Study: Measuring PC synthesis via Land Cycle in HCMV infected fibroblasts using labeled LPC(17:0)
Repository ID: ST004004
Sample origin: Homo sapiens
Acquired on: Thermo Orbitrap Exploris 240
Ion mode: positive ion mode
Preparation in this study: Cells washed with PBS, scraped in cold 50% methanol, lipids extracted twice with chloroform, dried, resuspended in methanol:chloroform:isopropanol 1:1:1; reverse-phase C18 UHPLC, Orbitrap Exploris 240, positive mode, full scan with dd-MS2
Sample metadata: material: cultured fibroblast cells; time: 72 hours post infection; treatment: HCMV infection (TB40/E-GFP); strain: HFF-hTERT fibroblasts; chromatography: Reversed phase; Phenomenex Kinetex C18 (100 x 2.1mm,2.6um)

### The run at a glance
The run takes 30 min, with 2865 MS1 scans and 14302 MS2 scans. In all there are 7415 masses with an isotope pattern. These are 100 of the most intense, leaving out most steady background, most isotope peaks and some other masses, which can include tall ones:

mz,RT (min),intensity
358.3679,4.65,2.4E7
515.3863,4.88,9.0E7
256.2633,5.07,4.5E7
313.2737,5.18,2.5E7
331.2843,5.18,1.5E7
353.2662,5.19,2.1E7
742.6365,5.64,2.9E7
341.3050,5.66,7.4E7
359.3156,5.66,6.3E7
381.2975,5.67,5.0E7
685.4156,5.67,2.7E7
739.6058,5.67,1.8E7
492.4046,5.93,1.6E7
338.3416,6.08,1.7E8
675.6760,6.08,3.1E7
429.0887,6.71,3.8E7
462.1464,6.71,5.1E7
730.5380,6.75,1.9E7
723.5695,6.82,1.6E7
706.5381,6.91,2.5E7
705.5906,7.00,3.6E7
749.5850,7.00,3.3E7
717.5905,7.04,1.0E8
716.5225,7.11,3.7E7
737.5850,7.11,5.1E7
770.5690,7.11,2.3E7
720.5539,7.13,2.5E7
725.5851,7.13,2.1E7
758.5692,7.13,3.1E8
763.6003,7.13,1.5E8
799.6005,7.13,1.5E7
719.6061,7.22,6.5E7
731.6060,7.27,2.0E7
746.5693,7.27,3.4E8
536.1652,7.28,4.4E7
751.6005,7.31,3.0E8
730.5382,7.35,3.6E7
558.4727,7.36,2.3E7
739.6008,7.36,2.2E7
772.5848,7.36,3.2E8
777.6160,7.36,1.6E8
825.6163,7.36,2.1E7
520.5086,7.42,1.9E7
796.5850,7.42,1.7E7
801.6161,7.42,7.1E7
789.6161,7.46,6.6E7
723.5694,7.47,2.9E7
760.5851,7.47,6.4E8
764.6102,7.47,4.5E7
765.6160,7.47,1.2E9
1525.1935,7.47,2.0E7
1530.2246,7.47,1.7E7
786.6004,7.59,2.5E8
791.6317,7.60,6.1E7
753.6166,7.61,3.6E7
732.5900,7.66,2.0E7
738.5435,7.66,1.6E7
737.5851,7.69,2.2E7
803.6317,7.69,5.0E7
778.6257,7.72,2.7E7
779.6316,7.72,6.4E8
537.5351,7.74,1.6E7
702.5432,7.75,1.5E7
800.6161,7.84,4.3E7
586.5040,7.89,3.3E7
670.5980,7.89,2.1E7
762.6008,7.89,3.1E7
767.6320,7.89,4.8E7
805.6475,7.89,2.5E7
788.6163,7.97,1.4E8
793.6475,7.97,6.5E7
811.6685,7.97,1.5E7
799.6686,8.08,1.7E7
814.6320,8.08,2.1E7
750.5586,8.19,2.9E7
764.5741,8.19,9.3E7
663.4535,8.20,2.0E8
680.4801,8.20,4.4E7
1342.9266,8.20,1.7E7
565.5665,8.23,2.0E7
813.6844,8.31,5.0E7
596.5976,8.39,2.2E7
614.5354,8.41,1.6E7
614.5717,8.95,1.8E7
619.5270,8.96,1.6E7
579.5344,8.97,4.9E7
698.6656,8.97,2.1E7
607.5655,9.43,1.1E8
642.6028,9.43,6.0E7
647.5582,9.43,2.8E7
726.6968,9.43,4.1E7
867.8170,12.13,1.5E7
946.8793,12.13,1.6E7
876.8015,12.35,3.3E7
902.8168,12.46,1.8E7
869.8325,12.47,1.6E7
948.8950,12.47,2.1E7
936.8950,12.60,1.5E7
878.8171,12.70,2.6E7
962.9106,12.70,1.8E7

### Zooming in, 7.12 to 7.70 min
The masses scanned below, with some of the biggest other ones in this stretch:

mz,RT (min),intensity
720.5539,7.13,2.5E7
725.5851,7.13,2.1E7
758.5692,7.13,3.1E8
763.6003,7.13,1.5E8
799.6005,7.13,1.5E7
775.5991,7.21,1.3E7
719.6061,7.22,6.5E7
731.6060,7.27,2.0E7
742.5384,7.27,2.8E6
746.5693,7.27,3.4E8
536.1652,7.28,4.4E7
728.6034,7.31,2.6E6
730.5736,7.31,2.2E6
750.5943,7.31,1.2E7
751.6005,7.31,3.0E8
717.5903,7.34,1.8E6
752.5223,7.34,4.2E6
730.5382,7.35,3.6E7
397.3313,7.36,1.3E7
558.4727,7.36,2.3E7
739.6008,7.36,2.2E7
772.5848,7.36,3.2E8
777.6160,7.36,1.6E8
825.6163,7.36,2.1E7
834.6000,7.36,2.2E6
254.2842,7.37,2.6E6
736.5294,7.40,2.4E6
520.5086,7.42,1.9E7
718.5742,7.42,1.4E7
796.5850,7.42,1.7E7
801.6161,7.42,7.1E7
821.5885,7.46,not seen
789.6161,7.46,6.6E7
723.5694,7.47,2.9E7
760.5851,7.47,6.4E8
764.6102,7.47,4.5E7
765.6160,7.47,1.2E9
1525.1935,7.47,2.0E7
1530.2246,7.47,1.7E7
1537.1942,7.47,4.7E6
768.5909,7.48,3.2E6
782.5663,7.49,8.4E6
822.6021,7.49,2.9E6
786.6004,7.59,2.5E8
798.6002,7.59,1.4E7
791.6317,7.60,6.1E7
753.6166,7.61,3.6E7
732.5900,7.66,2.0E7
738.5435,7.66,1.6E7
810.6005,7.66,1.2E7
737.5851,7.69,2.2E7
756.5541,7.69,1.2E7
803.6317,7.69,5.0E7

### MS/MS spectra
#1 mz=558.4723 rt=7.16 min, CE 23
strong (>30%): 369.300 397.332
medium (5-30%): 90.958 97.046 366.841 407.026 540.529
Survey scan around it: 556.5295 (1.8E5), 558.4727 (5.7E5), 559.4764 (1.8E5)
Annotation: Ion C32H64NO6+, likely [M+NH4]+ of C32H60O6; structure open. Likely class: Glycerolipids. A better scan would help confirm this.
Assigned peaks: 369.300 = C22H41O4+; 397.332 = C24H45O4+

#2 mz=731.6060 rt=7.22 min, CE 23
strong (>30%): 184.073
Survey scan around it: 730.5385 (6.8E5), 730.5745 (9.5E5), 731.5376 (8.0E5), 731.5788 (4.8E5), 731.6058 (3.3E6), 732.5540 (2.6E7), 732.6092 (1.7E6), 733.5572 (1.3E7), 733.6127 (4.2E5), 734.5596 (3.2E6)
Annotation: Fragments are those of a sphingomyelin. Mass fits SM 36:1;O2, C41H83N2O6P, as [M+H]+. Only the total of carbons and double bonds is known.
Assigned peaks: 184.073 = C5H15NO4P+

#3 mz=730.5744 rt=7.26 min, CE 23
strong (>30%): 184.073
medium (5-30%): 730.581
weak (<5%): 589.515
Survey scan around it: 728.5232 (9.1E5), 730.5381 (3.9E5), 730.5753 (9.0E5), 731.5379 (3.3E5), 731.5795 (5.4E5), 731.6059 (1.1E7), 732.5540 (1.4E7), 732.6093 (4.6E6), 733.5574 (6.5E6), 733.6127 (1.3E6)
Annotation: Tentative composition C41H81NO7P+.
Assigned peaks: 184.073 = C5H15NO4P+; 730.581 = C41H81NO7P+ precursor

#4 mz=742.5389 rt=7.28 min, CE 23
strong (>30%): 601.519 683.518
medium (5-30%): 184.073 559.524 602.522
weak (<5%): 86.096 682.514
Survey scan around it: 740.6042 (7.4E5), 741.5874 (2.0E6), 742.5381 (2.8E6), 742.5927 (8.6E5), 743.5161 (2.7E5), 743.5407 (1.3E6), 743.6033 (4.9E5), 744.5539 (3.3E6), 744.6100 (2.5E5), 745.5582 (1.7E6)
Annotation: Composition C41H77NO8P+; not identified further. Likely class: Glycerophospholipids.
Assigned peaks: 184.073 = C5H15NO4P+; 601.519 = C39H69O4+

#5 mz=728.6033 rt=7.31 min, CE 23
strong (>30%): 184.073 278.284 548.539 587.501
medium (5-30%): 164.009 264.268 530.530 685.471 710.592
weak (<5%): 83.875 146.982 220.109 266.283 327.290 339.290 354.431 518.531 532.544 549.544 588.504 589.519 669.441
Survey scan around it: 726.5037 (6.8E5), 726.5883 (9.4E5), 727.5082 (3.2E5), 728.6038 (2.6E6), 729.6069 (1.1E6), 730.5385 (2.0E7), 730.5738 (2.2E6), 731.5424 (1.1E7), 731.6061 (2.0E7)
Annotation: Losses from the precursor: H2O to 710.592, C6H12O6 to 548.539.

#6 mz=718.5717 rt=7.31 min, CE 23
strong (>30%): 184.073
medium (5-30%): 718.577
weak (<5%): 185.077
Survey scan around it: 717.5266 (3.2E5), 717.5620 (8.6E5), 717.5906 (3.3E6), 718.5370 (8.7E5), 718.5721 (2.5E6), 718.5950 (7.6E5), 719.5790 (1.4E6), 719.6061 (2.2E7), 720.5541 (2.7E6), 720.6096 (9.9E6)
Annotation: Ion C40H81NO7P+, likely [M+H]+ of C40H80NO7P; structure open. Likely class: Glycerophospholipids.
Assigned peaks: 184.073 = C5H15NO4P+; 718.577 = C40H81NO7P+ precursor

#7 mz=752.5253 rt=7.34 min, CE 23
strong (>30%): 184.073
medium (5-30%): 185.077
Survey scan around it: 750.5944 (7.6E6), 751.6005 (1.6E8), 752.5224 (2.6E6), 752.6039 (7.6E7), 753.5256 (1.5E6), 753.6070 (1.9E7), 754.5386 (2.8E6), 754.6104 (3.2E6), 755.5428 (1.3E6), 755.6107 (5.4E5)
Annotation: Ion C42H75NO8P+, likely [M+H]+ of C42H74NO8P; structure open. Likely class: Glycerophospholipids. A better scan would help confirm this. The spectrum may be mixed.
Assigned peaks: 184.073 = C5H15NO4P+

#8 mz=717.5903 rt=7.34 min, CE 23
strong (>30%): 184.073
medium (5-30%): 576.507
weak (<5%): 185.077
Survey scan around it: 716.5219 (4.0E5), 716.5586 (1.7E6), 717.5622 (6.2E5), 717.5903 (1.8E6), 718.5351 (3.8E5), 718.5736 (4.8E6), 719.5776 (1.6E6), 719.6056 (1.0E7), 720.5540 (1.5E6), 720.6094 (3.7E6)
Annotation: Probably SM 35:1;O2, C40H81N2O6P, as [M+H]+.
Assigned peaks: 184.073 = C5H15NO4P+

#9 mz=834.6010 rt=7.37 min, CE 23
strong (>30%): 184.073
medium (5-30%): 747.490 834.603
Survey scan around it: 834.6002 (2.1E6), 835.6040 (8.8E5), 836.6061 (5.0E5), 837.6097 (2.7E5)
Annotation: Ion C48H85NO8P+, likely [M+H]+ of C48H84NO8P; structure open. Likely class: Glycerophospholipids.
Assigned peaks: 184.073 = C5H15NO4P+; 834.603 = C48H85NO8P+ precursor

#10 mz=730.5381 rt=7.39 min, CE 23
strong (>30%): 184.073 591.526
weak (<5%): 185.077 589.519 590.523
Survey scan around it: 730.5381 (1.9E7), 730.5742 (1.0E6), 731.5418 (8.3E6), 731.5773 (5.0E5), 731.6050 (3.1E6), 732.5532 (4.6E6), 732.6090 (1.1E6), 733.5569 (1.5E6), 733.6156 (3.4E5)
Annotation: Level 3: PC 32:2 | C40H76NO8P | [M+H]+.
Assigned peaks: 184.073 = C5H15NO4P+

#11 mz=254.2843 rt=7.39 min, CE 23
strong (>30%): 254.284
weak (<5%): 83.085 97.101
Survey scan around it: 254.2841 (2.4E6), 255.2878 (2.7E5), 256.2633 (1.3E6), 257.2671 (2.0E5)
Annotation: Composition C17H36N+; not identified further.
Assigned peaks: 83.085 = C6H11+; 97.101 = C7H13+; 254.284 = C17H36N+ precursor

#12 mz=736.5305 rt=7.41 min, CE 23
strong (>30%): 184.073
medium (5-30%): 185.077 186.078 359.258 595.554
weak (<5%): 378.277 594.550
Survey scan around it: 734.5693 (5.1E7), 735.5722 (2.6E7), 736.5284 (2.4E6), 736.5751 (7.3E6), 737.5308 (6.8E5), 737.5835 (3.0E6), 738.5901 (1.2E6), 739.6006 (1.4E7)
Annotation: Ion C42H75NO7P+, likely [M+H]+ of C42H74NO7P; structure open. Likely class: Glycerophospholipids. The spectrum may be mixed.
Assigned peaks: 184.073 = C5H15NO4P+; 359.258 = C23H35O3+

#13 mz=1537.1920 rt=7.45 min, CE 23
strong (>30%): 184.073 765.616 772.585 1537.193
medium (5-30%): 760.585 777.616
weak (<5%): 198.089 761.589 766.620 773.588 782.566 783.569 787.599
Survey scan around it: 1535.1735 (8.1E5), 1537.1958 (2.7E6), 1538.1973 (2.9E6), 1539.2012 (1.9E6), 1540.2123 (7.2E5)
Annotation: Composition C84H168N3O16P2+; not identified further. Another ion of the same compound would help confirm this.

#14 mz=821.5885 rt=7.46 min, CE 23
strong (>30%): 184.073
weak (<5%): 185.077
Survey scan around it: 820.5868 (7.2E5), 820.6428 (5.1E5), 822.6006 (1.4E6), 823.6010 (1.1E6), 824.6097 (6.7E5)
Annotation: Tentative composition C47H83NO8P+.

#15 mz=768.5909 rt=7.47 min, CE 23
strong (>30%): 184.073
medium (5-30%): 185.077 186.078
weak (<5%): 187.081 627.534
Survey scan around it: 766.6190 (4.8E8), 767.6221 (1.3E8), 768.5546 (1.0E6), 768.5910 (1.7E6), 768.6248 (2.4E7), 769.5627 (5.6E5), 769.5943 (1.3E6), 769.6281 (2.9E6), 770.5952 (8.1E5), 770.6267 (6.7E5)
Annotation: Tentative composition C44H83NO7P+. Likely class: Glycerophospholipids. The spectrum may be mixed.
Assigned peaks: 184.073 = C5H15NO4P+; 627.534 = C41H71O4+

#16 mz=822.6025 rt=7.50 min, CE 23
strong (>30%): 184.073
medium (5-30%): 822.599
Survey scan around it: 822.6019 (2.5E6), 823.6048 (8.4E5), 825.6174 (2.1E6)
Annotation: Ion C47H85NO8P+, likely [M+H]+ of C47H84NO8P; structure open. Likely class: Glycerophospholipids. A better scan would help confirm this.
Assigned peaks: 184.073 = C5H15NO4P+; 822.599 = C47H85NO8P+ precursor

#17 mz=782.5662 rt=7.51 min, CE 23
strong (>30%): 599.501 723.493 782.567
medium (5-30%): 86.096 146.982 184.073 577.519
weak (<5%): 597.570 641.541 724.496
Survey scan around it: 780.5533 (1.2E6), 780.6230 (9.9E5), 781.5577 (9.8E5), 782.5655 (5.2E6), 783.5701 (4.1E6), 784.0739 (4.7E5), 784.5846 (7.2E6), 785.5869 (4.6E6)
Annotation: Tentative composition C42H82NNaO8P+. Likely class: Glycerophospholipids.
Assigned peaks: 86.096 = C5H12N+; 146.982 = C2H5NaO4P+; 577.519 = C37H69O4+; 599.501 = C37H68NaO4+; 723.493 = C39H73NaO8P+ loss of C3H9N; 782.567 = C42H82NNaO8P+ precursor

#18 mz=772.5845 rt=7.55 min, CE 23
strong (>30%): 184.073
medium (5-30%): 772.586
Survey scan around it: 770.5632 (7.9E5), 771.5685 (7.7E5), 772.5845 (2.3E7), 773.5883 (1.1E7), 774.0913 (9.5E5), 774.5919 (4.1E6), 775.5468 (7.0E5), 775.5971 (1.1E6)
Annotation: Ion C43H83NO8P+, likely [M+H]+ of C43H82NO8P; structure open. Likely class: Glycerophospholipids. A better scan would help confirm this.
Assigned peaks: 184.073 = C5H15NO4P+; 772.586 = C43H83NO8P+ precursor

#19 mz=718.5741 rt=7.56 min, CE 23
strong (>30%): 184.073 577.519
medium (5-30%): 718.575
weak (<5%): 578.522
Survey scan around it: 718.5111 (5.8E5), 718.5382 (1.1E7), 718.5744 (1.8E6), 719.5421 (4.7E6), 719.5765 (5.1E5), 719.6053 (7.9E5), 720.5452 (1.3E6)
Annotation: Ion C40H81NO7P+, likely [M+H]+ of C40H80NO7P; structure open. The spectrum may be mixed.
Assigned peaks: 184.073 = C5H15NO4P+; 577.519 = C37H69O4+; 718.575 = C40H81NO7P+ precursor

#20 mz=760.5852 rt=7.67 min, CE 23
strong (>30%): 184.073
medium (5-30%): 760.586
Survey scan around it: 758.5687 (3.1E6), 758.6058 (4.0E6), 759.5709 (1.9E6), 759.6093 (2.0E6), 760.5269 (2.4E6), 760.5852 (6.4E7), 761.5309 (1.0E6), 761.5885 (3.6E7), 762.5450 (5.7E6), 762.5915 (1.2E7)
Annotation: Ion C42H83NO8P+, likely [M+H]+ of C42H82NO8P; structure open. Likely class: Glycerophospholipids.
Assigned peaks: 184.073 = C5H15NO4P+; 760.586 = C42H83NO8P+ precursor

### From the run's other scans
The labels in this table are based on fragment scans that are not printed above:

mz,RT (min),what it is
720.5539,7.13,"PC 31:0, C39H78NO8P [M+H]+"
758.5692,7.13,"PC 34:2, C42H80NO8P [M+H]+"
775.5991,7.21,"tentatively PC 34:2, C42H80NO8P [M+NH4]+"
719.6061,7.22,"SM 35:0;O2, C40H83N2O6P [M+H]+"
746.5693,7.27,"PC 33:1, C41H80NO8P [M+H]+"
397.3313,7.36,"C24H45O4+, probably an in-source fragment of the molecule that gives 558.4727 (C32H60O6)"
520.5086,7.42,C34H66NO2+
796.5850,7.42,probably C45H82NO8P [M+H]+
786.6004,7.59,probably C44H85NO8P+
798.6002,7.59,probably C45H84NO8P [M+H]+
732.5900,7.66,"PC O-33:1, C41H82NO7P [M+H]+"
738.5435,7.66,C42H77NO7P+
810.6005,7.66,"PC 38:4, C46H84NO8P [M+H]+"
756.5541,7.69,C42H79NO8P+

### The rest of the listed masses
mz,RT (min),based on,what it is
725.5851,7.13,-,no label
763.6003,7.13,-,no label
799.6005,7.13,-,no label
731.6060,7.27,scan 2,"SM 36:1;O2, C41H83N2O6P [M+H]+"
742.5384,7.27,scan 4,C41H77NO8P+
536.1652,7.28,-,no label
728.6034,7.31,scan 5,no label
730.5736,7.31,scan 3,tentatively C41H81NO7P+
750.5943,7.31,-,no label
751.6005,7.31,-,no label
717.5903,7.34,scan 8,"likely SM 35:1;O2, C40H81N2O6P [M+H]+"
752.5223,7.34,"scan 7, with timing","probably C42H74NO8P [M+H]+ (the spectrum may be mixed), though it may just be [M+Na]+ of the molecule that gives 730.5382 (PC 32:2)"
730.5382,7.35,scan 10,"PC 32:2, C40H76NO8P [M+H]+"
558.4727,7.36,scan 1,probably C32H60O6 [M+NH4]+
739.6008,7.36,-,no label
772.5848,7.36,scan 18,probably C43H82NO8P [M+H]+
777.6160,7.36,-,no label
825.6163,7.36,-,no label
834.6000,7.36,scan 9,probably C48H84NO8P [M+H]+
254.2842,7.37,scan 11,C17H36N+
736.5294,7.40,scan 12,probably C42H74NO7P [M+H]+ (the spectrum may be mixed)
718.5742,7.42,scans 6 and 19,probably C40H80NO7P [M+H]+
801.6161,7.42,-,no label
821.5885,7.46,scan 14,"perhaps an isotope peak of C47H83NO8P+ (not in the survey scan, so doubtful)"
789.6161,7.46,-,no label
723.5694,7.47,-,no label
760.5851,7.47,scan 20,probably C42H82NO8P [M+H]+
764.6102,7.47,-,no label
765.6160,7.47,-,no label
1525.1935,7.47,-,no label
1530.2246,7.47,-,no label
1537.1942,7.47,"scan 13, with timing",probably [2M+NH4]+ of the molecule that gives 760.5851 (C42H82NO8P)
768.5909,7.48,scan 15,tentatively C44H83NO7P+ (the spectrum may be mixed)
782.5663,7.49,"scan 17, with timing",probably [M+Na]+ of the molecule that gives 760.5851 (C42H82NO8P)
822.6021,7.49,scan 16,probably C47H84NO8P [M+H]+
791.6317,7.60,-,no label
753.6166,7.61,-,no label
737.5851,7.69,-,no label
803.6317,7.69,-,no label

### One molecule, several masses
- At 7.36 min, 2 masses probably come from one molecule, C32H60O6: 558.4727 [M+NH4]+ and 397.3313 fragment.
- At 7.47 min, 3 masses probably come from one molecule, C42H82NO8P: 760.5851 [M+H]+, 782.5663 [M+Na]+ and 1537.1942 [2M+NH4]+.